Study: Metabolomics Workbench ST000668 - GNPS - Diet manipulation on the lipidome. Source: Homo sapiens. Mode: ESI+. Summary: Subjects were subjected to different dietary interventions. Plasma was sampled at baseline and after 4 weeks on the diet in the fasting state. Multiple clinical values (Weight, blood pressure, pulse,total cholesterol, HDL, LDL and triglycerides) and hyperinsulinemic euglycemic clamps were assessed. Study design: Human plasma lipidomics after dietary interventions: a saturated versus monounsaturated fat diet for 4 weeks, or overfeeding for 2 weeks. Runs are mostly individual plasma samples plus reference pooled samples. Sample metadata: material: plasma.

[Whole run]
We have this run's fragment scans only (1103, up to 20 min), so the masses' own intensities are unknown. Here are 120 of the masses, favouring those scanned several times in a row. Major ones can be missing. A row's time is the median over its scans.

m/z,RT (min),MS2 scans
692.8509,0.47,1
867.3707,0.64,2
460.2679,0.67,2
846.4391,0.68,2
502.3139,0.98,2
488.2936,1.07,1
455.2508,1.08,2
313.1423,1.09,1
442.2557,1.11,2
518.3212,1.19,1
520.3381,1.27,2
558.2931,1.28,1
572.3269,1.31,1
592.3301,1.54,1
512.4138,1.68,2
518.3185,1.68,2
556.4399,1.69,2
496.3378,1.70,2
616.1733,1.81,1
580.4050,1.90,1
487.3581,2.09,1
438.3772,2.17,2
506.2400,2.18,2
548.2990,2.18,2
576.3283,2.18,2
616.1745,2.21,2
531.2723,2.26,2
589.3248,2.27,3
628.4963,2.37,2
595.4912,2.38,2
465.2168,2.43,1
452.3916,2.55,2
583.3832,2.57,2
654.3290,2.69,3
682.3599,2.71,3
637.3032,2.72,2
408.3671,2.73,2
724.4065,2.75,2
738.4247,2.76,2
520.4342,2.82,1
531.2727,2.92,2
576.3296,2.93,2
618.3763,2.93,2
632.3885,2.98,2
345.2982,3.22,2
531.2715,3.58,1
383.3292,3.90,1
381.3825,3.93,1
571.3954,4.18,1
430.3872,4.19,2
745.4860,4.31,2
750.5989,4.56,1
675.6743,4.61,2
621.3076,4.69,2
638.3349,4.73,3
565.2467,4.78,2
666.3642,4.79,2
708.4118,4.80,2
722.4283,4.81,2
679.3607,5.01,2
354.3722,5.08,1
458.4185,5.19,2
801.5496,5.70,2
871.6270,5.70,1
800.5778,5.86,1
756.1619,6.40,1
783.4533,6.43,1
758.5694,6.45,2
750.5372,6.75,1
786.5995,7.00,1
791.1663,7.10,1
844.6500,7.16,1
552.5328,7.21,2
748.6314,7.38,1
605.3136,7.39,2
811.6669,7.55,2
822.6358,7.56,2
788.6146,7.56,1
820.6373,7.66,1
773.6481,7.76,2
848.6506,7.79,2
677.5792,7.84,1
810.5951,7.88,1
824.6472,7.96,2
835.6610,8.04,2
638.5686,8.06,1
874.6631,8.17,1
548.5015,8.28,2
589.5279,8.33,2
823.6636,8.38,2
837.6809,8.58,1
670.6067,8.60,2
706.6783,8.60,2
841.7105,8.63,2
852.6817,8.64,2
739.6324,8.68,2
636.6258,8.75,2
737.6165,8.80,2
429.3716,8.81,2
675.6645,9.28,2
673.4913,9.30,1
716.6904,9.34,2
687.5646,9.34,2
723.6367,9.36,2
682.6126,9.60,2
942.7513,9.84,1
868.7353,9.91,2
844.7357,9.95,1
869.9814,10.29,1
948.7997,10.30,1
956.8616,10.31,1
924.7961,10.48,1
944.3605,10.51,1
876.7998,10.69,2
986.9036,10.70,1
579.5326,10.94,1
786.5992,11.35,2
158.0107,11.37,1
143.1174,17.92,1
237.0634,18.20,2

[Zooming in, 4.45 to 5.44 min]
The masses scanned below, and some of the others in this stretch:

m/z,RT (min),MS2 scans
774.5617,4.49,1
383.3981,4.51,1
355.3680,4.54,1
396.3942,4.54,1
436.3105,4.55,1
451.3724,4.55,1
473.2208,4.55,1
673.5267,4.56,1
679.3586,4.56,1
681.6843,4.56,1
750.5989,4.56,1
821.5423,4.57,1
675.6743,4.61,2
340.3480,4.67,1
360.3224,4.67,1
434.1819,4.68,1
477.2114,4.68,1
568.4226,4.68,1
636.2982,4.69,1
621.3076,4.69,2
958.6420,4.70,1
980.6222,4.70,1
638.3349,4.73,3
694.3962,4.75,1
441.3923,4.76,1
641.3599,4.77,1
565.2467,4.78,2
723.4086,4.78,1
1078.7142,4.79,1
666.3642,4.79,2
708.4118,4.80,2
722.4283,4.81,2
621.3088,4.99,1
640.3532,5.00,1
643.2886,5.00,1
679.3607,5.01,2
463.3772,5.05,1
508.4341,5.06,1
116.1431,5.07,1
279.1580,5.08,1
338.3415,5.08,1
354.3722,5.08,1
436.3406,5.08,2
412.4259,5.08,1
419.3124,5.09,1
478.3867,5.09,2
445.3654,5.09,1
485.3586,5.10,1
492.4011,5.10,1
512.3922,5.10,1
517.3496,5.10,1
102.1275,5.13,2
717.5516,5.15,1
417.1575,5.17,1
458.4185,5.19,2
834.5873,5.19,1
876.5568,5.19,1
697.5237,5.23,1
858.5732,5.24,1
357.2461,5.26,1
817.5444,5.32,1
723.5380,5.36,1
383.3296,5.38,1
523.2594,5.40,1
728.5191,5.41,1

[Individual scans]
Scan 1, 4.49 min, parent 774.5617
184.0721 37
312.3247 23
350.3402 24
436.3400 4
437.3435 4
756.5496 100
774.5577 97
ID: A weak lead: PC 34:2;O, C42H80NO9P, [M+H]+. This scan alone may not settle the call.
Fragment ions:
- 774.5577 precursor
- 756.5496 C42H79NO8P+ (H2O lost)
- 350.3402 C23H44NO+
- 312.3247 C20H42NO+
- 184.0721 C5H15NO4P+

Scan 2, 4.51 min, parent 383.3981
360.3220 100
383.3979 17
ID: Ion formula probably C24H51N2O+. This scan alone may not settle the call. Much of the strong signal is not assigned to this ion.

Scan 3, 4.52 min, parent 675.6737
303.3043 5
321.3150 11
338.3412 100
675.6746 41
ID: Composition C44H87N2O2+; not identified further. Likely class: Fatty Acyls.
Fragment ions:
- 675.6746 precursor
- 338.3412 C22H44NO+
- 321.3150 C22H41O+
- 303.3043 C22H39+

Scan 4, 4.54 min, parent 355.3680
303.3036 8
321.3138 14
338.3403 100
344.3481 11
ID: Ion formula probably C22H47N2O+.
Fragment ions:
- 338.3403 C22H44NO+ (NH3 lost)

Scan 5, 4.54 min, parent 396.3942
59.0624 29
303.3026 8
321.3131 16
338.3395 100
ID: Formula candidates: C24H50N3O+ 0.31.

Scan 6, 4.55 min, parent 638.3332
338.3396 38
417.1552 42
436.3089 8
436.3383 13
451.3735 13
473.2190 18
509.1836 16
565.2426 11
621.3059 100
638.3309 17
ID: Ion formula probably C33H54NO7P2+. This ion alone may not settle the call.
Fragment ions:
- 638.3309 precursor
- 621.3059 C33H51O7P2+ (NH3 lost)
- 509.1836 C25H35O7P2+
- 473.2190 C23H39O6P2+
- 436.3089 C22H48NO3P2+
- 338.3396 C22H44NO+

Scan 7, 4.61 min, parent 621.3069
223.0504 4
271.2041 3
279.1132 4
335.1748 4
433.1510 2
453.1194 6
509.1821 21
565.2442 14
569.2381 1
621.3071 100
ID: C33H51O7P2+; most likely C33H50O7P2 as [M+H]+. No structure assigned. Likely class: Benzene and substituted derivatives.
Fragment ions:
- 621.3071 precursor
- 565.2442 C29H43O7P2+ (C4H8 lost)
- 509.1821 C25H35O7P2+
- 453.1194 C21H27O7P2+
- 433.1510 C19H31O7P2+
- 271.2041 C19H27O+

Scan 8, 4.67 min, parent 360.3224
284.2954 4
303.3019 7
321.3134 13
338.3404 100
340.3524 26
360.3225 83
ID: Ion formula probably C22H43NNaO+. Much of the strong signal is not assigned to this ion.

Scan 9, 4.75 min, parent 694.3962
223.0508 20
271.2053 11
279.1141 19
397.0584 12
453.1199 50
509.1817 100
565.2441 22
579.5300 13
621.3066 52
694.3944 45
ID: Formula candidates: C37H60NO9S+ 0.10.

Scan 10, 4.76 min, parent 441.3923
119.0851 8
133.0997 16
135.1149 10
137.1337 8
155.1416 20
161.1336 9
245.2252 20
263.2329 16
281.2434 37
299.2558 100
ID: C27H53O4+; most likely C27H52O4 as [M+H]+. No structure assigned.

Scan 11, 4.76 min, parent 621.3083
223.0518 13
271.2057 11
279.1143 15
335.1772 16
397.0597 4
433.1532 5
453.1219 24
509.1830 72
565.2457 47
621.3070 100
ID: C33H51O7P2+; most likely C33H50O7P2 as [M+H]+. No structure assigned. Likely class: Benzene and substituted derivatives.
Fragment ions:
- 621.3070 precursor
- 565.2457 C29H43O7P2+ (C4H8 lost)
- 509.1830 C25H35O7P2+
- 453.1219 C21H27O7P2+
- 433.1532 C19H31O7P2+
- 397.0597 C17H19O7P2+
- 279.1143 C15H20O3P+
- 271.2057 C19H27O+
- 223.0518 C11H12O3P+

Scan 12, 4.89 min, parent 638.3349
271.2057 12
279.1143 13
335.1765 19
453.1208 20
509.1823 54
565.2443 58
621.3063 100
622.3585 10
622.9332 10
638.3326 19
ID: This mass peaks at the same time as that of scan 7, and the two masses fit one molecule, C33H50O7P2, as [M+H]+ there and [M+NH4]+ here. The ion is then C33H54NO7P2+.
Fragment ions:
- 638.3326 precursor
- 621.3063 C33H51O7P2+ (NH3 lost)
- 565.2443 C29H43O7P2+ (C4H11N lost)
- 509.1823 C25H35O7P2+
- 453.1208 C21H27O7P2+
- 335.1765 C19H28O3P+
- 279.1143 C15H20O3P+
- 271.2057 C19H27O+
Candidates for C33H50O7P2 [M+NH4]+, with the chance of each:
- 39% CC(C)(C)c1ccc(OP2OCC3(CO2)COP(=O)(Oc2ccc(C(C)(C)C)cc2C(C)(C)C)OC3)c(C(C)(C)C)c1
- 61% none of these

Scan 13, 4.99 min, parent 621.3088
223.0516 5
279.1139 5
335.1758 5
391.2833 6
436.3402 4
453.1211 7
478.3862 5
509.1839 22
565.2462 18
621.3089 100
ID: C33H51O7P2+; most likely C33H50O7P2 as [M+H]+. No structure assigned.
Fragment ions:
- 621.3089 precursor
- 565.2462 C29H43O7P2+ (C4H8 lost)
- 509.1839 C25H35O7P2+
- 453.1211 C21H27O7P2+
- 391.2833 C24H39O4+
- 279.1139 C15H20O3P+
- 223.0516 C11H12O3P+

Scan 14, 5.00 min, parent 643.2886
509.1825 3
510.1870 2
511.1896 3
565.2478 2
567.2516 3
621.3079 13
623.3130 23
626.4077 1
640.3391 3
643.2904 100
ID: Elutes with scan 13, and together they fit one molecule, C33H50O7P2, as [M+H]+ there and [M+Na]+ here. That would make the ion C33H50NaO7P2+.

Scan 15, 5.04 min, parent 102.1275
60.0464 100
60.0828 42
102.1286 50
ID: Ion formula probably C6H16N+. Much of the strong signal is not assigned to this ion.

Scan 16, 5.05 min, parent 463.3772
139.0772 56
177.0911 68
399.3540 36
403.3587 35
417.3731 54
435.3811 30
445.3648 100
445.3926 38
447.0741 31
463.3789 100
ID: Composition C29H51O4+; not identified further.

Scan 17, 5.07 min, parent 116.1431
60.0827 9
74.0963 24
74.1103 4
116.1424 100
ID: C7H18N+; most likely C7H17N as [M+H]+. No structure assigned. Likely class: Organonitrogen compounds. This scan alone may not settle the call.
Fragment ions:
- 116.1424 precursor
- 74.0963 C4H12N+ (C3H6 lost)
Candidates for C7H17N [M+H]+, with the chance of each:
- 6% Butylisopropylamine, CCCCNC(C)C
- 5% CCCN(CC)CC
- 89% none of these

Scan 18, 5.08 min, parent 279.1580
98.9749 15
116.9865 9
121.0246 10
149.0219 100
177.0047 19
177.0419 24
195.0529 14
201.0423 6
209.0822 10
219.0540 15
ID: Composition C16H23O4+; not identified further.

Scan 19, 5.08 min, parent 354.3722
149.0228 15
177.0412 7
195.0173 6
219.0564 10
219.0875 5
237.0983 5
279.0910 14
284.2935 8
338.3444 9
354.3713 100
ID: Ion formula probably C23H48NO+. This scan alone may not settle the call.

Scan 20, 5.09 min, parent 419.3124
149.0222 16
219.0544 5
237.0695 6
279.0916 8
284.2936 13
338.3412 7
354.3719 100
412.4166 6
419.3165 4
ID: Composition C26H43O4+; not identified further. This scan alone may not settle the call. Much of the strong signal is not assigned to this ion.

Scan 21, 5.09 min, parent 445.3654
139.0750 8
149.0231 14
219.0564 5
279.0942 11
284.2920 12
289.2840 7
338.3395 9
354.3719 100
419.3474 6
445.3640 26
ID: Ion formula probably C29H49O3+. This scan alone may not settle the call. Much of the strong signal is not assigned to this ion.

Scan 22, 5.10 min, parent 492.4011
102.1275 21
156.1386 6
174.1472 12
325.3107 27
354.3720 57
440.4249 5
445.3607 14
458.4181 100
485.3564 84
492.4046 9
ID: Ion formula probably C30H54NO4+. This scan alone may not settle the call. Much of the strong signal is not assigned to this ion.

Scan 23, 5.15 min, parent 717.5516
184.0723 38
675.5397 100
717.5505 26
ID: C39H78N2O7P+; most likely C39H77N2O7P as [M+H]+. No structure assigned.
Fragment ions:
- 717.5505 precursor
- 675.5397 C37H76N2O6P+ (C2H2O lost)
- 184.0723 C5H15NO4P+

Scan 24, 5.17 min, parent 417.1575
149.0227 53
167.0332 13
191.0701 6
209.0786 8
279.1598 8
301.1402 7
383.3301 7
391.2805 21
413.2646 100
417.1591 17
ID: Ion formula probably C19H31O6P2+. This scan alone may not settle the call. Much of the strong signal is not assigned to this ion.

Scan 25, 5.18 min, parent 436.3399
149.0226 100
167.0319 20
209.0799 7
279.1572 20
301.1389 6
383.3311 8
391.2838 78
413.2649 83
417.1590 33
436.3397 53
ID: C26H46NO4+; most likely C26H42O4 as [M+NH4]+. No structure assigned. Likely class: Benzene and substituted derivatives. This scan alone may not settle the call.
Fragment ions:
- 436.3397 precursor
- 391.2838 C24H39O4+ (C2H7N lost)
- 279.1572 C16H23O4+
- 209.0799 C11H13O4+
- 149.0226 C8H5O3+

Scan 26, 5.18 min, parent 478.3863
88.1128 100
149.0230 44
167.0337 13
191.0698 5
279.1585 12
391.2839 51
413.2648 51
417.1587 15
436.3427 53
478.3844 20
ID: Ion formula probably C29H52NO4+.
Fragment ions:
- 478.3844 precursor
- 436.3427 C26H46NO4+ (C3H6 lost)
- 391.2839 C24H39O4+ (C5H13N lost)
- 279.1585 C16H23O4+
- 191.0698 C11H11O3+
- 167.0337 C8H7O4+
- 149.0230 C8H5O3+
- 88.1128 C5H14N+

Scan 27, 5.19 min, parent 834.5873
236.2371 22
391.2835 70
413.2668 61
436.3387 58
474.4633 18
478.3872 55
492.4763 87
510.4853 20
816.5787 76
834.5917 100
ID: C44H84NO13+; most likely C44H83NO13 as [M+H]+. No structure assigned. Likely class: Sphingolipids.
Fragment ions:
- 834.5917 precursor
- 816.5787 C44H82NO12+ (H2O lost)
- 510.4853 C32H64NO3+
- 492.4763 C32H62NO2+
- 478.3872 C29H52NO4+
- 474.4633 C32H60NO+
- 413.2668 C26H37O4+
- 391.2835 C24H39O4+
- 236.2371 C16H30N+

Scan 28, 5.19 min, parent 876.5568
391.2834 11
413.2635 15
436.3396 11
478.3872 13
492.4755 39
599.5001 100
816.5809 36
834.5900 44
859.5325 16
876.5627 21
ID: Composition C45H83NO13P+; not identified further.
Fragment ions:
- 876.5627 precursor
- 859.5325 C45H80O13P+ (NH3 lost)
- 599.5001 C39H67O4+
- 492.4755 C32H62NO2+
- 478.3872 C29H52NO4+
- 436.3396 C26H46NO4+
- 413.2635 C19H42O7P+
- 391.2834 C24H39O4+

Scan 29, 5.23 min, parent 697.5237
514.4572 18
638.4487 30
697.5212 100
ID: [M+Na]+ of SM 32:1;O2, C37H75N2O6P.
Fragment ions:
- 697.5212 precursor
- 638.4487 C34H66NNaO6P+ (C3H9N lost)
- 514.4572 C32H61NNaO2+

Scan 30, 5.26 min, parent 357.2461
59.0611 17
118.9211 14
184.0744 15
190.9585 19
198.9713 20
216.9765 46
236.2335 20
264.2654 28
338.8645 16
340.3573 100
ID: Low-mass fragments fit 59.0611 C2H7N2+.

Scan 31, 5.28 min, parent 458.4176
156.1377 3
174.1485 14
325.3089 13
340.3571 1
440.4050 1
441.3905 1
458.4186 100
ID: Composition C27H56NO4+; not identified further. Likely class: Fatty Acyls.
Fragment ions:
- 458.4186 precursor
- 441.3905 C27H53O4+ (NH3 lost)
- 340.3571 C22H46NO+
- 325.3089 C21H41O2+
- 174.1485 C9H20NO2+
- 156.1377 C9H18NO+

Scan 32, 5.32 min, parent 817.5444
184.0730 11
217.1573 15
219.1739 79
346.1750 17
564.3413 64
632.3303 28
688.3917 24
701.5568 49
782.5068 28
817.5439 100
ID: C48H73N4O7+; most likely C48H69N3O7 as [M+NH4]+. No structure assigned. Likely class: Benzene and substituted derivatives.
Fragment ions:
- 817.5439 precursor
- 782.5068 C48H68N3O6+ (H2O + NH3 lost)
- 701.5568 C46H73N2O3+
- 688.3917 C40H54N3O7+
- 632.3303 C36H46N3O7+
- 564.3413 C33H46N3O5+
- 346.1750 C18H24N3O4+
- 219.1739 C15H23O+
Candidates for C48H69N3O7 [M+NH4]+, with the chance of each:
- 12% CC(C)(C)c1cc(Cn2c(=O)n(Cc3cc(C(C)(C)C)c(O)c(C(C)(C)C)c3)c(=O)n(C(O)c3cc(C(C)(C)C)c(O)c(C(C)(C)C)c3)c2=O)cc(C(C)(C)C)c1O (in silico)
- 4% CC(C)(C)c1cc(Cn2c(=O)n(Cc3cc(C(C)(C)C)c(O)c(C(C)(C)C)c3)c(=O)n(Cc3cc(C(C)(C)C)c(O)c(C(C)(C)CO)c3)c2=O)cc(C(C)(C)C)c1O (in silico)
- 84% none of these

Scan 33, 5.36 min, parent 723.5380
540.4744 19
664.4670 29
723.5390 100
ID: C39H77N2NaO6P+; most likely C39H77N2O6P as [M+Na]+. No structure assigned. Likely class: Sphingolipids.
Fragment ions:
- 723.5390 precursor
- 664.4670 C36H68NNaO6P+ (C3H9N lost)

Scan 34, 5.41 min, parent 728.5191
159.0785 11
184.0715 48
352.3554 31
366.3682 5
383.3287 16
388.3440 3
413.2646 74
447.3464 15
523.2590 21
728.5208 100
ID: Level 3: PC 32:3 | C40H74NO8P | [M+H]+. Only the total of carbons and double bonds is known.
Fragment ions:
- 728.5208 precursor
- 447.3464 C28H47O4+
- 413.2646 C19H42O7P+
- 388.3440 C22H46NO4+
- 383.3287 C27H43O+
- 352.3554 C23H46NO+

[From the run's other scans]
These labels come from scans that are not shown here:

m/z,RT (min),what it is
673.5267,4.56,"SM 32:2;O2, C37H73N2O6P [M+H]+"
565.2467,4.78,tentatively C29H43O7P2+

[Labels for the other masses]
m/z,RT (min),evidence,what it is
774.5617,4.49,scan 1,"tentatively PC 34:2;O, C42H80NO9P [M+H]+"
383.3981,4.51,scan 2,tentatively C24H51N2O+ (the spectrum may be mixed)
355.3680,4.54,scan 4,tentatively C22H47N2O+
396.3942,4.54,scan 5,unknown
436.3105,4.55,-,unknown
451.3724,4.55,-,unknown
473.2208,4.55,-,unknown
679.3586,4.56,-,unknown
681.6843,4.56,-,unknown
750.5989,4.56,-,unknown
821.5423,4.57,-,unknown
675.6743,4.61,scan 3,C44H87N2O2+
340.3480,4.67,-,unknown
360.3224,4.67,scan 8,tentatively C22H43NNaO+ (the spectrum may be mixed)
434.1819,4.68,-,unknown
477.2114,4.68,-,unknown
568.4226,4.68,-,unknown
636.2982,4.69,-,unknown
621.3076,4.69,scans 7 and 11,probably C33H50O7P2 [M+H]+
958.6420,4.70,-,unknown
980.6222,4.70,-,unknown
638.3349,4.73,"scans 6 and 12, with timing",probably [M+NH4]+ of the molecule that gives 621.3076 (C33H50O7P2)
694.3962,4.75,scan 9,unknown
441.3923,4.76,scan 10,probably C27H52O4 [M+H]+
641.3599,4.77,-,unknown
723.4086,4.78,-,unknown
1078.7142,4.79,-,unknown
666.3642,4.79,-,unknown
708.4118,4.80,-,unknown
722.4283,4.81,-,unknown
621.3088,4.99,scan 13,probably C33H50O7P2 [M+H]+
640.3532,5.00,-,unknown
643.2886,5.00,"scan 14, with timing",probably [M+Na]+ of the molecule that gives 621.3088 (C33H50O7P2)
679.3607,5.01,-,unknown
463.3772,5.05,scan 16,probably C29H51O4+
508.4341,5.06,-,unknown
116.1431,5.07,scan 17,probably C7H17N [M+H]+
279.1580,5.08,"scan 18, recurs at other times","probably C16H23O4+ (perhaps background, or a peak's tail)"
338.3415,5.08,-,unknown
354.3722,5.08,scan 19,tentatively C23H48NO+
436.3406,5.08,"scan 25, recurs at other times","probably C26H42O4 [M+NH4]+ (perhaps background, or a peak's tail)"
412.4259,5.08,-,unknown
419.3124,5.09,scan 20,probably C26H43O4+ (the spectrum may be mixed)
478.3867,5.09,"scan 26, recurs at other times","tentatively C29H52NO4+ (perhaps background, or a peak's tail)"
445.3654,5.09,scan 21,tentatively C29H49O3+ (the spectrum may be mixed)
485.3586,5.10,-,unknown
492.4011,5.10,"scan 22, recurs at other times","tentatively C30H54NO4+ (the spectrum may be mixed) (perhaps background, or a peak's tail)"
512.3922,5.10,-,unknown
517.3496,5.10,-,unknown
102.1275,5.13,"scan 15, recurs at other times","tentatively C6H16N+ (the spectrum may be mixed) (perhaps background, or a peak's tail)"
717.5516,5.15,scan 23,probably C39H77N2O7P [M+H]+
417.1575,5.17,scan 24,tentatively C19H31O6P2+ (the spectrum may be mixed)
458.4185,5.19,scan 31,C27H56NO4+
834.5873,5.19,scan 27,probably C44H83NO13 [M+H]+
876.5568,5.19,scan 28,C45H83NO13P+
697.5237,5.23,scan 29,"SM 32:1;O2, C37H75N2O6P [M+Na]+"
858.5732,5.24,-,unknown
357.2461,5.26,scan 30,unknown
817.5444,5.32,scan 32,probably C48H69N3O7 [M+NH4]+
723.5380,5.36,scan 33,probably C39H77N2O6P [M+Na]+
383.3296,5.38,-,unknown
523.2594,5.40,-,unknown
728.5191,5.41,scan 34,"PC 32:3, C40H74NO8P [M+H]+"

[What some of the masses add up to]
- At 4.69 min, 2 masses probably come from one molecule, C33H50O7P2: 621.3076 [M+H]+ and 638.3349 [M+NH4]+.
- At 4.99 min, 2 masses probably come from one molecule, C33H50O7P2: 621.3088 [M+H]+ and 643.2886 [M+Na]+.